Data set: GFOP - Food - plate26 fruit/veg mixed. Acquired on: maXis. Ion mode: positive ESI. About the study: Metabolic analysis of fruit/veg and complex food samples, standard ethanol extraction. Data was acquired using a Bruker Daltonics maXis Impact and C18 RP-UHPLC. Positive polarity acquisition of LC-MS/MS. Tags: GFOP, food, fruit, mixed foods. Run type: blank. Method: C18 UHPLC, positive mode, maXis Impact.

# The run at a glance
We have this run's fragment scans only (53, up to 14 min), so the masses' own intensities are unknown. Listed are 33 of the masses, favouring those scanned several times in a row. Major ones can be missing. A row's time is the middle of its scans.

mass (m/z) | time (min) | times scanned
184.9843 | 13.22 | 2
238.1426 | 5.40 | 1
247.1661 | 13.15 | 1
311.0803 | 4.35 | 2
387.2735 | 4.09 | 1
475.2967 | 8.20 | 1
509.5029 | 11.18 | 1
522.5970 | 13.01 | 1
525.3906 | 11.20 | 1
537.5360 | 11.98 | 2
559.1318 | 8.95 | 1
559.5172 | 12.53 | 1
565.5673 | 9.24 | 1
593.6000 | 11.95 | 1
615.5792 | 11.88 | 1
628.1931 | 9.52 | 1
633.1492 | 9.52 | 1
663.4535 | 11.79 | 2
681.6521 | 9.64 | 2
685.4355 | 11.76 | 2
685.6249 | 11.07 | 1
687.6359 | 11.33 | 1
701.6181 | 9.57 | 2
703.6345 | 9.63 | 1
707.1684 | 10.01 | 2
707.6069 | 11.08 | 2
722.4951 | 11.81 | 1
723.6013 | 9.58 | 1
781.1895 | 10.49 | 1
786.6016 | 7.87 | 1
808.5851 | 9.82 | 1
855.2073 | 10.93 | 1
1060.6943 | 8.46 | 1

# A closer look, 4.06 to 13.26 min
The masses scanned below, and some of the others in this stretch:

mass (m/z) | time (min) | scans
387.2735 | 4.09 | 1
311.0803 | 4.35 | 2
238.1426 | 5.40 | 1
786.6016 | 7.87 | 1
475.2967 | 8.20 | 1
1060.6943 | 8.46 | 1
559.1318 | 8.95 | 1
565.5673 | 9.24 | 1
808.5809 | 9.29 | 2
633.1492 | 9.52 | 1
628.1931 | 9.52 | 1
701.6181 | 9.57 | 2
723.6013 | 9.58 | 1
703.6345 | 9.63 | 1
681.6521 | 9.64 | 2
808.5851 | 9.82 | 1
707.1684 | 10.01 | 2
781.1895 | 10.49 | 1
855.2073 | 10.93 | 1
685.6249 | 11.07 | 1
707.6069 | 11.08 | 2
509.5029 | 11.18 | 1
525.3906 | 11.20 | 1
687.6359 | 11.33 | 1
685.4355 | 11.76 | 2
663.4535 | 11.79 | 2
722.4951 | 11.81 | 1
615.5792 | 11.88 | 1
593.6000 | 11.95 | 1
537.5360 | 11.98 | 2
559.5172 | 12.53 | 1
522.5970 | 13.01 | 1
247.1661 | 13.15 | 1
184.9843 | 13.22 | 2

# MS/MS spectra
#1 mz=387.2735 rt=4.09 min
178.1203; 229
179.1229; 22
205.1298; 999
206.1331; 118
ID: The ion is C20H36N4NaO2+. (p = 0.98).
Annotated peaks: m/z 205.1298 C10H18N2NaO+; m/z 178.1203 C9H17NNaO+

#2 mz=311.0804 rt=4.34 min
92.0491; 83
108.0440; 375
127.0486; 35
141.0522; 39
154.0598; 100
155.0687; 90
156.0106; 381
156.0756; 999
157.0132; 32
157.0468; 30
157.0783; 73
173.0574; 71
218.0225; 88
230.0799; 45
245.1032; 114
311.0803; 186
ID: [M+H]+ of C12H14N4O4S, probably Sulfadimethoxine, COc1cc(NS(=O)(=O)c2ccc(N)cc2)nc(OC)n1. (p = 0.79). Likely class: Benzene and substituted derivatives.
Annotated peaks: m/z 311.0803 C12H15N4O4S+ precursor; m/z 245.1032 C12H13N4O2+ loss of H2O2S; m/z 218.0225 C6H8N3O4S+ (*S(=O)(=O)Nc1cc(OC)nc(OC)n1); m/z 156.0756 C6H10N3O2+ (*Nc1cc(OC)nc(OC)n1); m/z 156.0106 C6H6NO2S+ (*S(=O)(=O)c1ccc(N)cc1); m/z 154.0598 C6H8N3O2+ (*Nc1cc(OC)nc(OC)n1); m/z 108.0440 C6H6NO+; m/z 92.0491 C6H6N+ (*c1ccc(N)cc1)
Structure candidates for C12H14N4O4S [M+H]+, most likely first: Sulfadimethoxine, COc1cc(NS(=O)(=O)c2ccc(N)cc2)nc(OC)n1: 79%; sulphamoprine, COc1cc(OC)nc(NS(=O)(=O)c2ccc(N)cc2)n1: 9%; Sulfadoxine, COc1ncnc(NS(=O)(=O)c2ccc(N)cc2)c1OC: 5%; other: 7%

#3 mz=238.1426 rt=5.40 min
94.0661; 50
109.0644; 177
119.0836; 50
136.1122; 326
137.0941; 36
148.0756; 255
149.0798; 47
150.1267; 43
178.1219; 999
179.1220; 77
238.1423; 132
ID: Likely formula C13H19NO3 ([M+H]+, ion C13H20NO3+). (p = 0.86).
Annotated peaks: m/z 238.1423 C13H20NO3+ precursor; m/z 178.1219 C11H16NO+ loss of C2H4O2; m/z 150.1267 C10H16N+ loss of C3H4O3; m/z 148.0756 C9H10NO+ loss of C4H10O2; m/z 136.1122 C9H14N+; m/z 119.0836 C9H11+; m/z 109.0644 C7H9O+; m/z 94.0661 C6H8N+

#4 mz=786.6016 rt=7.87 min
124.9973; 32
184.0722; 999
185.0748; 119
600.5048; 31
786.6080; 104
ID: The ion is C44H85NO8P+. (p = 0.99). Likely class: Glycerophospholipids.
Annotated peaks: m/z 786.6080 C44H85NO8P+ precursor; m/z 184.0722 C5H15NO4P+

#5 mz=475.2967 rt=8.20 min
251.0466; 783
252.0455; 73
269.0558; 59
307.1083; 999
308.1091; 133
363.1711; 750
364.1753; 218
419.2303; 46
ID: Likely formula C28H43O4P ([M+H]+, ion C28H44O4P+). (p = 0.90). Likely class: Organic phosphoric acids and derivatives.
Annotated peaks: m/z 419.2303 C24H36O4P+ loss of C4H8; m/z 363.1711 C20H28O4P+; m/z 307.1083 C16H20O4P+

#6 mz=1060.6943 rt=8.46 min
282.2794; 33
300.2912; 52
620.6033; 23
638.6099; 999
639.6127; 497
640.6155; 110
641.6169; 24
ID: Best ion formula, uncertain: C52H103NO18P+. (p = 0.60).
Annotated peaks: m/z 638.6099 C40H80NO4+; m/z 300.2912 C18H38NO2+
Structure candidates for C52H102NO18P [M+H]+, most likely first: MIPC t18:0/22:0, CCCCCCCCCCCCCCCCCCCCC(O)C(=O)NC(COP(=O)(O)OC1C(O)C(O)C(O)C(O)C1OC1OC(CO)C(O)C(O)C1O)C(O)C(O)CCCCCCCCCCCCCC: 22%; MIPC t20:0/20:0, CCCCCCCCCCCCCCCCCCC(O)C(=O)NC(COP(=O)(O)OC1C(O)C(O)C(O)C(O)C1OC1OC(CO)C(O)C(O)C1O)C(O)C(O)CCCCCCCCCCCCCCCC: 12%; other: 66%

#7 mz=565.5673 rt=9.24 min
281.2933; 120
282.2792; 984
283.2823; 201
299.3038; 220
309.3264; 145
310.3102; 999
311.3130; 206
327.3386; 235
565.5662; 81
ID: Likely formula C36H72N2O2 ([M+H]+, ion C36H73N2O2+). (p = 0.99). Likely class: Fatty Acyls.
Annotated peaks: m/z 565.5662 C36H73N2O2+ precursor; m/z 327.3386 C20H43N2O+; m/z 310.3102 C20H40NO+; m/z 309.3264 C20H41N2+; m/z 299.3038 C18H39N2O+; m/z 282.2792 C18H36NO+; m/z 281.2933 C18H37N2+
Structure candidates for C36H72N2O2 [M+H]+, most likely first: N-[2-(hexadecanoylamino)ethyl]octadecanamide, CCCCCCCCCCCCCCCCCC(=O)NCCNC(=O)CCCCCCCCCCCCCCC: 52%; other: 48%

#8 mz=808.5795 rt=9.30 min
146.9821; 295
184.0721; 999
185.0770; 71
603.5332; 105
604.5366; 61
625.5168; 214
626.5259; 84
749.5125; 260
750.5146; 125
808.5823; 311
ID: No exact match. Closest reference: PC 36:1 ([M+Na]+ 810.5983), shifted by -2.0157 (-H2). Likely C44H84NO8P, observed as [M+Na]+. Reads as two fewer hydrogens (one more ring or double bond). The link is tentative.
Annotated peaks: m/z 808.5823 C44H84NNaO8P+ precursor; m/z 749.5125 C41H75NaO8P+ loss of C3H9N; m/z 146.9821 C2H5NaO4P+

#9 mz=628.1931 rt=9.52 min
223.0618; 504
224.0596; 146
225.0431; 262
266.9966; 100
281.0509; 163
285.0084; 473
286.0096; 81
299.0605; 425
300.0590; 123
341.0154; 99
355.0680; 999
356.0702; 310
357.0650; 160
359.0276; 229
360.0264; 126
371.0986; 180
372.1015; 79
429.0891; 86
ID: The ion is best explained as C27H34NO16+.
Annotated peaks: m/z 371.0986 C16H19O10+; m/z 357.0650 C11H17O13+; m/z 299.0605 C9H15O11+; m/z 285.0084 C7H9O12+; m/z 281.0509 C9H13O10+; m/z 266.9966 C7H7O11+

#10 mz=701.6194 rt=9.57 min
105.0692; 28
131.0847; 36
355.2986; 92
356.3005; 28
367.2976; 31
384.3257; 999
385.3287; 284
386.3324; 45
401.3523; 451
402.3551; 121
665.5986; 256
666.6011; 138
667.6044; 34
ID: Best ion formula, uncertain: C44H81N2O4+. (p = 0.67). Likely class: Fatty Acyls.
Annotated peaks: m/z 665.5986 C44H77N2O2+ loss of 2 H2O; m/z 401.3523 C26H45N2O+; m/z 384.3257 C26H42NO+; m/z 355.2986 C25H39O+
Structure candidates for C44H80N2O4 [M+H]+, most likely first: CCCCCCC(O)CCCCCCCCCCC(=O)NCc1cccc(CNC(=O)CCCCCCCCCCC(O)CCCCCC)c1: 28%; CCCCCCC(O)CCCCCCCCCCC(=O)NCc1ccc(CNC(=O)CCCCCCCCCCC(O)CCCCCC)cc1: 17%; CCCCCCCC(O)CCCCCCCCCC(=O)NCc1cccc(CNC(=O)CCCCCCCCCC(O)CCCCCCC)c1: 3%; other: 52%

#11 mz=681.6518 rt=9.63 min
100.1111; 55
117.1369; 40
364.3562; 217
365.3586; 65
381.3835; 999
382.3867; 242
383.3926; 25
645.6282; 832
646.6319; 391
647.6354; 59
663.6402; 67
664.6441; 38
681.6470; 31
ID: [M+H]+ of C42H84N2O4; a weak lead is CCCCCCC(O)CCCCCCCCCCC(=O)NCCCCCCNC(=O)CCCCCCCCCCC(O)CCCCCC or something close to it. (p = 0.51). Likely class: Fatty Acyls.
Annotated peaks: m/z 681.6470 C42H85N2O4+ precursor; m/z 663.6402 C42H83N2O3+ loss of H2O; m/z 645.6282 C42H81N2O2+ loss of 2 H2O; m/z 381.3835 C24H49N2O+; m/z 364.3562 C24H46NO+; m/z 100.1111 C6H14N+

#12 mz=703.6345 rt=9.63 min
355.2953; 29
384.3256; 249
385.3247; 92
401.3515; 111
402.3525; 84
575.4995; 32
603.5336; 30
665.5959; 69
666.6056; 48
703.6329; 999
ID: Appears at about the same time as scan 11, and the two masses fit one molecule, C42H84N2O4, as [M+H]+ there and [M+Na]+ here. Going by this scan only: [M+H]+ of C44H82N2O4; a weak lead is CCCCCCCCC=CCCCCCCCC(=O)OCC(CN1CCN(C)CC1)OC(=O)CCCCCCCC=CCCCCCCCC or something close to it. This scan alone may not settle the call. (p = 0.66).
Annotated peaks: m/z 703.6329 C44H83N2O4+ precursor; m/z 603.5336 C39H71O4+; m/z 575.4995 C37H67O4+; m/z 401.3515 C26H45N2O+; m/z 384.3256 C26H42NO+

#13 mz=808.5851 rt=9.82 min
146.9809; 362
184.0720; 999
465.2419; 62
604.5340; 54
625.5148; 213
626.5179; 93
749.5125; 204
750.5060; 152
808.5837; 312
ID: Best ion formula, uncertain: C44H84NNaO8P+. (p = 0.89). Likely class: Glycerophospholipids. This scan alone may not settle the call.
Annotated peaks: m/z 808.5837 C44H84NNaO8P+ precursor; m/z 750.5060 C40H74NNaO8P+ loss of C4H10; m/z 749.5125 C41H75NaO8P+ loss of C3H9N; m/z 146.9809 C2H5NaO4P+

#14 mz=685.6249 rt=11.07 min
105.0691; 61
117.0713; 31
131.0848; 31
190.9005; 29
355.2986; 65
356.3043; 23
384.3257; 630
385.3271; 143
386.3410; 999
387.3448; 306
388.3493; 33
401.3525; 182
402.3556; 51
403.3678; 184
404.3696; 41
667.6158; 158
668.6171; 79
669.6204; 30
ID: Best ion formula, uncertain: C44H81N2O3+. (p = 0.59).
Annotated peaks: m/z 667.6158 C44H79N2O2+ loss of H2O; m/z 403.3678 C26H47N2O+; m/z 401.3525 C26H45N2O+; m/z 386.3410 C26H44NO+; m/z 384.3257 C26H42NO+; m/z 355.2986 C25H39O+; m/z 105.0691 C8H9+
Structure candidates for C44H80N2O3 [M+H]+, most likely first: CCCCCCCCCCCCCCCCCC(=O)NCc1cccc(CNC(=O)CCCCCCCCCCC(O)CCCCCC)c1: 26%; other: 74%

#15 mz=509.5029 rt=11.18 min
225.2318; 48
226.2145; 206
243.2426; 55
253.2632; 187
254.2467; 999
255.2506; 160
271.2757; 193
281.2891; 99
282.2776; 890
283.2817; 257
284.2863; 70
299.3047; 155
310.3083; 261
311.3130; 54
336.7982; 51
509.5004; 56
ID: [M+H]+ of C32H64N2O2; a weak lead is N-[2-(tetradecanoylamino)ethyl]hexadecanamide, CCCCCCCCCCCCCCCC(=O)NCCNC(=O)CCCCCCCCCCCCC or something close to it. (p = 0.50). Likely class: Fatty Acyls.
Annotated peaks: m/z 509.5004 C32H65N2O2+ precursor; m/z 310.3083 C20H40NO+; m/z 299.3047 C18H39N2O+; m/z 282.2776 C18H36NO+; m/z 271.2757 C16H35N2O+; m/z 254.2467 C16H32NO+; m/z 253.2632 C16H33N2+; m/z 243.2426 C14H31N2O+; m/z 226.2145 C14H28NO+; m/z 225.2318 C14H29N2+

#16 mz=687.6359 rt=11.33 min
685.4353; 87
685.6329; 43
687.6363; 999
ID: The ion is C42H84N2NaO3+. Another ion of the same compound would help confirm this.

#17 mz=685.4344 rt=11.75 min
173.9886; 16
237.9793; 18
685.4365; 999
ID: [M+Na]+ of C42H63O4P, probably Tris(2,4-di-tert-butylphenyl)phosphate, CC(C)(C)c1ccc(OP(=O)(Oc2ccc(C(C)(C)C)cc2C(C)(C)C)Oc2ccc(C(C)(C)C)cc2C(C)(C)C)c(C(C)(C)C)c1. (p = 0.78) Likely class: Organic phosphoric acids and derivatives. Another ion of the same compound would help confirm this.

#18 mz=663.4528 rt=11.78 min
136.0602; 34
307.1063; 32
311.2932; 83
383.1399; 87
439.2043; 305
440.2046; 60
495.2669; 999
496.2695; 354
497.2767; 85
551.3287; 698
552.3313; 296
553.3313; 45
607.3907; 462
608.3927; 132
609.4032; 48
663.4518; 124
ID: Comes out with scan 17, and the two masses fit one molecule, C42H63O4P, as [M+Na]+ there and [M+H]+ here. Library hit: Tris(2,4-di-tert-butylphenyl)phosphate; C42H63O4P; [M+H]+; CC(C)(C)c1ccc(OP(=O)(Oc2ccc(C(C)(C)C)cc2C(C)(C)C)Oc2ccc(C(C)(C)C)cc2C(C)(C)C)c(C(C)(C)C)c1. Stereochemistry is not determined. (Organic phosphoric acids and derivatives).
Annotated peaks: m/z 663.4518 C42H64O4P+ precursor; m/z 609.4032 C38H58O4P+ loss of C4H6; m/z 607.3907 C38H56O4P+ loss of C4H8; m/z 551.3287 C34H48O4P+; m/z 497.2767 C30H42O4P+; m/z 495.2669 C30H40O4P+; m/z 439.2043 C26H32O4P+; m/z 383.1399 C22H24O4P+

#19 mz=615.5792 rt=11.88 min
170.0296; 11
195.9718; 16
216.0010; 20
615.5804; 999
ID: The ion is C38H76N2NaO2+. Another ion of the same compound would help confirm this.

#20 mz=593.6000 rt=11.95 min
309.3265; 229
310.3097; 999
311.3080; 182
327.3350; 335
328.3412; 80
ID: [M+H]+ of C38H76N2O2; probably CCCCCCCCCCCCCCCCCC(=O)NCCNC(=O)CCCCCCCCCCCCCCCCC or a near isomer. (p = 0.75). Likely class: Fatty Acyls.
Annotated peaks: m/z 327.3350 C20H43N2O+; m/z 311.3080 C19H39N2O+; m/z 310.3097 C20H40NO+; m/z 309.3265 C20H41N2+

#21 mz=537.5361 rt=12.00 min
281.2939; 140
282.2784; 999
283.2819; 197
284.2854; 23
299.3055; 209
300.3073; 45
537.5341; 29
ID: [M+H]+ of C34H68N2O2; a weak lead is N-[2-(hexadecanoylamino)ethyl]hexadecanamide, CCCCCCCCCCCCCCCC(=O)NCCNC(=O)CCCCCCCCCCCCCCC or something close to it. (p = 0.68). Likely class: Fatty Acyls.
Annotated peaks: m/z 537.5341 C34H69N2O2+ precursor; m/z 299.3055 C18H39N2O+; m/z 282.2784 C18H36NO+; m/z 281.2939 C18H37N2+

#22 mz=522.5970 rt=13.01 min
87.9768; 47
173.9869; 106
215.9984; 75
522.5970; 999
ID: Best ion formula, uncertain: C36H76N+. This scan alone may not settle the call.

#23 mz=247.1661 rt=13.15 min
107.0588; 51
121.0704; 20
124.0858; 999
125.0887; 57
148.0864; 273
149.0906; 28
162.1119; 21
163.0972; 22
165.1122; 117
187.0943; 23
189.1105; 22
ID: Best ion formula, uncertain: C12H19N6+. (p = 0.74).
Annotated peaks: m/z 165.1122 C8H13N4+ loss of C4H6N2; m/z 148.0864 C8H10N3+ loss of C4H9N3; m/z 124.0858 C6H10N3+; m/z 107.0588 C6H7N2+

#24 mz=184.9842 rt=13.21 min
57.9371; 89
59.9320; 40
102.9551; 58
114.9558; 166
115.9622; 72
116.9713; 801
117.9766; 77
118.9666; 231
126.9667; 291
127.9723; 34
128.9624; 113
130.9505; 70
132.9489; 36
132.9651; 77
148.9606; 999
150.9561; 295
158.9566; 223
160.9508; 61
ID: Likely inorganic or metal-containing ion. (p = 0.80)

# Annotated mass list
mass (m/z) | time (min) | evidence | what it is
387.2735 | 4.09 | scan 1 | C20H36N4NaO2+
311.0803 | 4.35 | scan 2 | likely Sulfadimethoxine, C12H14N4O4S [M+H]+, often an added standard
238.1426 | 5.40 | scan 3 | probably C13H19NO3 [M+H]+
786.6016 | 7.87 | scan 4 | C44H85NO8P+
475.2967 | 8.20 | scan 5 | probably C28H43O4P [M+H]+
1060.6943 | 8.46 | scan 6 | tentatively C52H103NO18P+
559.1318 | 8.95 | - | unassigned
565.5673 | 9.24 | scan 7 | probably C36H72N2O2 [M+H]+
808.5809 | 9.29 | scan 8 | probably C44H84NO8P [M+Na]+
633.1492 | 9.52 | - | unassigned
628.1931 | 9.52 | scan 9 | C27H34NO16+
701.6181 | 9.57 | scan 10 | tentatively C44H81N2O4+
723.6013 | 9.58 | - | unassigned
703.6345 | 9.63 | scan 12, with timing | tentatively CCCCCCCCC=CCCCCCCCC(=O)OCC(CN1CCN(C)CC1)OC(=O)CCCCCCCC=CCCCCCCCC or an isomer, C44H82N2O4 [M+H]+, though it may just be [M+Na]+ of the molecule that gives 681.6521 (C42H84N2O4), usually a lab contaminant
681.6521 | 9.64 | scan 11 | tentatively CCCCCCC(O)CCCCCCCCCCC(=O)NCCCCCCNC(=O)CCCCCCCCCCC(O)CCCCCC or an isomer, C42H84N2O4 [M+H]+, usually a lab contaminant
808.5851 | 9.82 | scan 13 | tentatively C44H84NNaO8P+
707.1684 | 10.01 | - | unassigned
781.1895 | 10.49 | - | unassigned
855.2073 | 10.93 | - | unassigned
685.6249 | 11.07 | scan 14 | tentatively C44H81N2O3+
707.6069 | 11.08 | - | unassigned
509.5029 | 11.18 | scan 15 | tentatively N-[2-(tetradecanoylamino)ethyl]hexadecanamide or an isomer, C32H64N2O2 [M+H]+, usually a lab contaminant
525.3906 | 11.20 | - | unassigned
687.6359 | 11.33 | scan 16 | probably C42H84N2NaO3+
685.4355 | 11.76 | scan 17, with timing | probably [M+Na]+ of the molecule that gives 663.4535 (putatively Tris(2,4-di-tert-butylphenyl)phosphate), usually a lab contaminant
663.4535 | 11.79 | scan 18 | putatively Tris(2,4-di-tert-butylphenyl)phosphate, C42H63O4P [M+H]+, usually a lab contaminant
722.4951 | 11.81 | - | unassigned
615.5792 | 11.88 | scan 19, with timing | probably [M+Na]+ of the molecule that gives 593.6000 (C38H76N2O2), usually a lab contaminant
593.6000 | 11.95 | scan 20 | likely CCCCCCCCCCCCCCCCCC(=O)NCCNC(=O)CCCCCCCCCCCCCCCCC or an isomer, C38H76N2O2 [M+H]+, usually a lab contaminant
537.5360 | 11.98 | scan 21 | tentatively N-[2-(hexadecanoylamino)ethyl]hexadecanamide or an isomer, C34H68N2O2 [M+H]+, usually a lab contaminant
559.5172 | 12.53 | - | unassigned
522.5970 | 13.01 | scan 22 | tentatively C36H76N+
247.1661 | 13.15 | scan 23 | tentatively C12H19N6+
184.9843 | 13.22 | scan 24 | probably an inorganic or metal-containing ion

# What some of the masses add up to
- At 11.79 min, 2 masses probably come from one molecule, putatively Tris(2,4-di-tert-butylphenyl)phosphate (C42H63O4P), usually a lab contaminant: 663.4535 [M+H]+ and 685.4355 [M+Na]+.
- At 11.95 min, 2 masses probably come from one molecule, likely CCCCCCCCCCCCCCCCCC(=O)NCCNC(=O)CCCCCCCCCCCCCCCCC or an isomer (C38H76N2O2), usually a lab contaminant: 593.6000 [M+H]+ and 615.5792 [M+Na]+.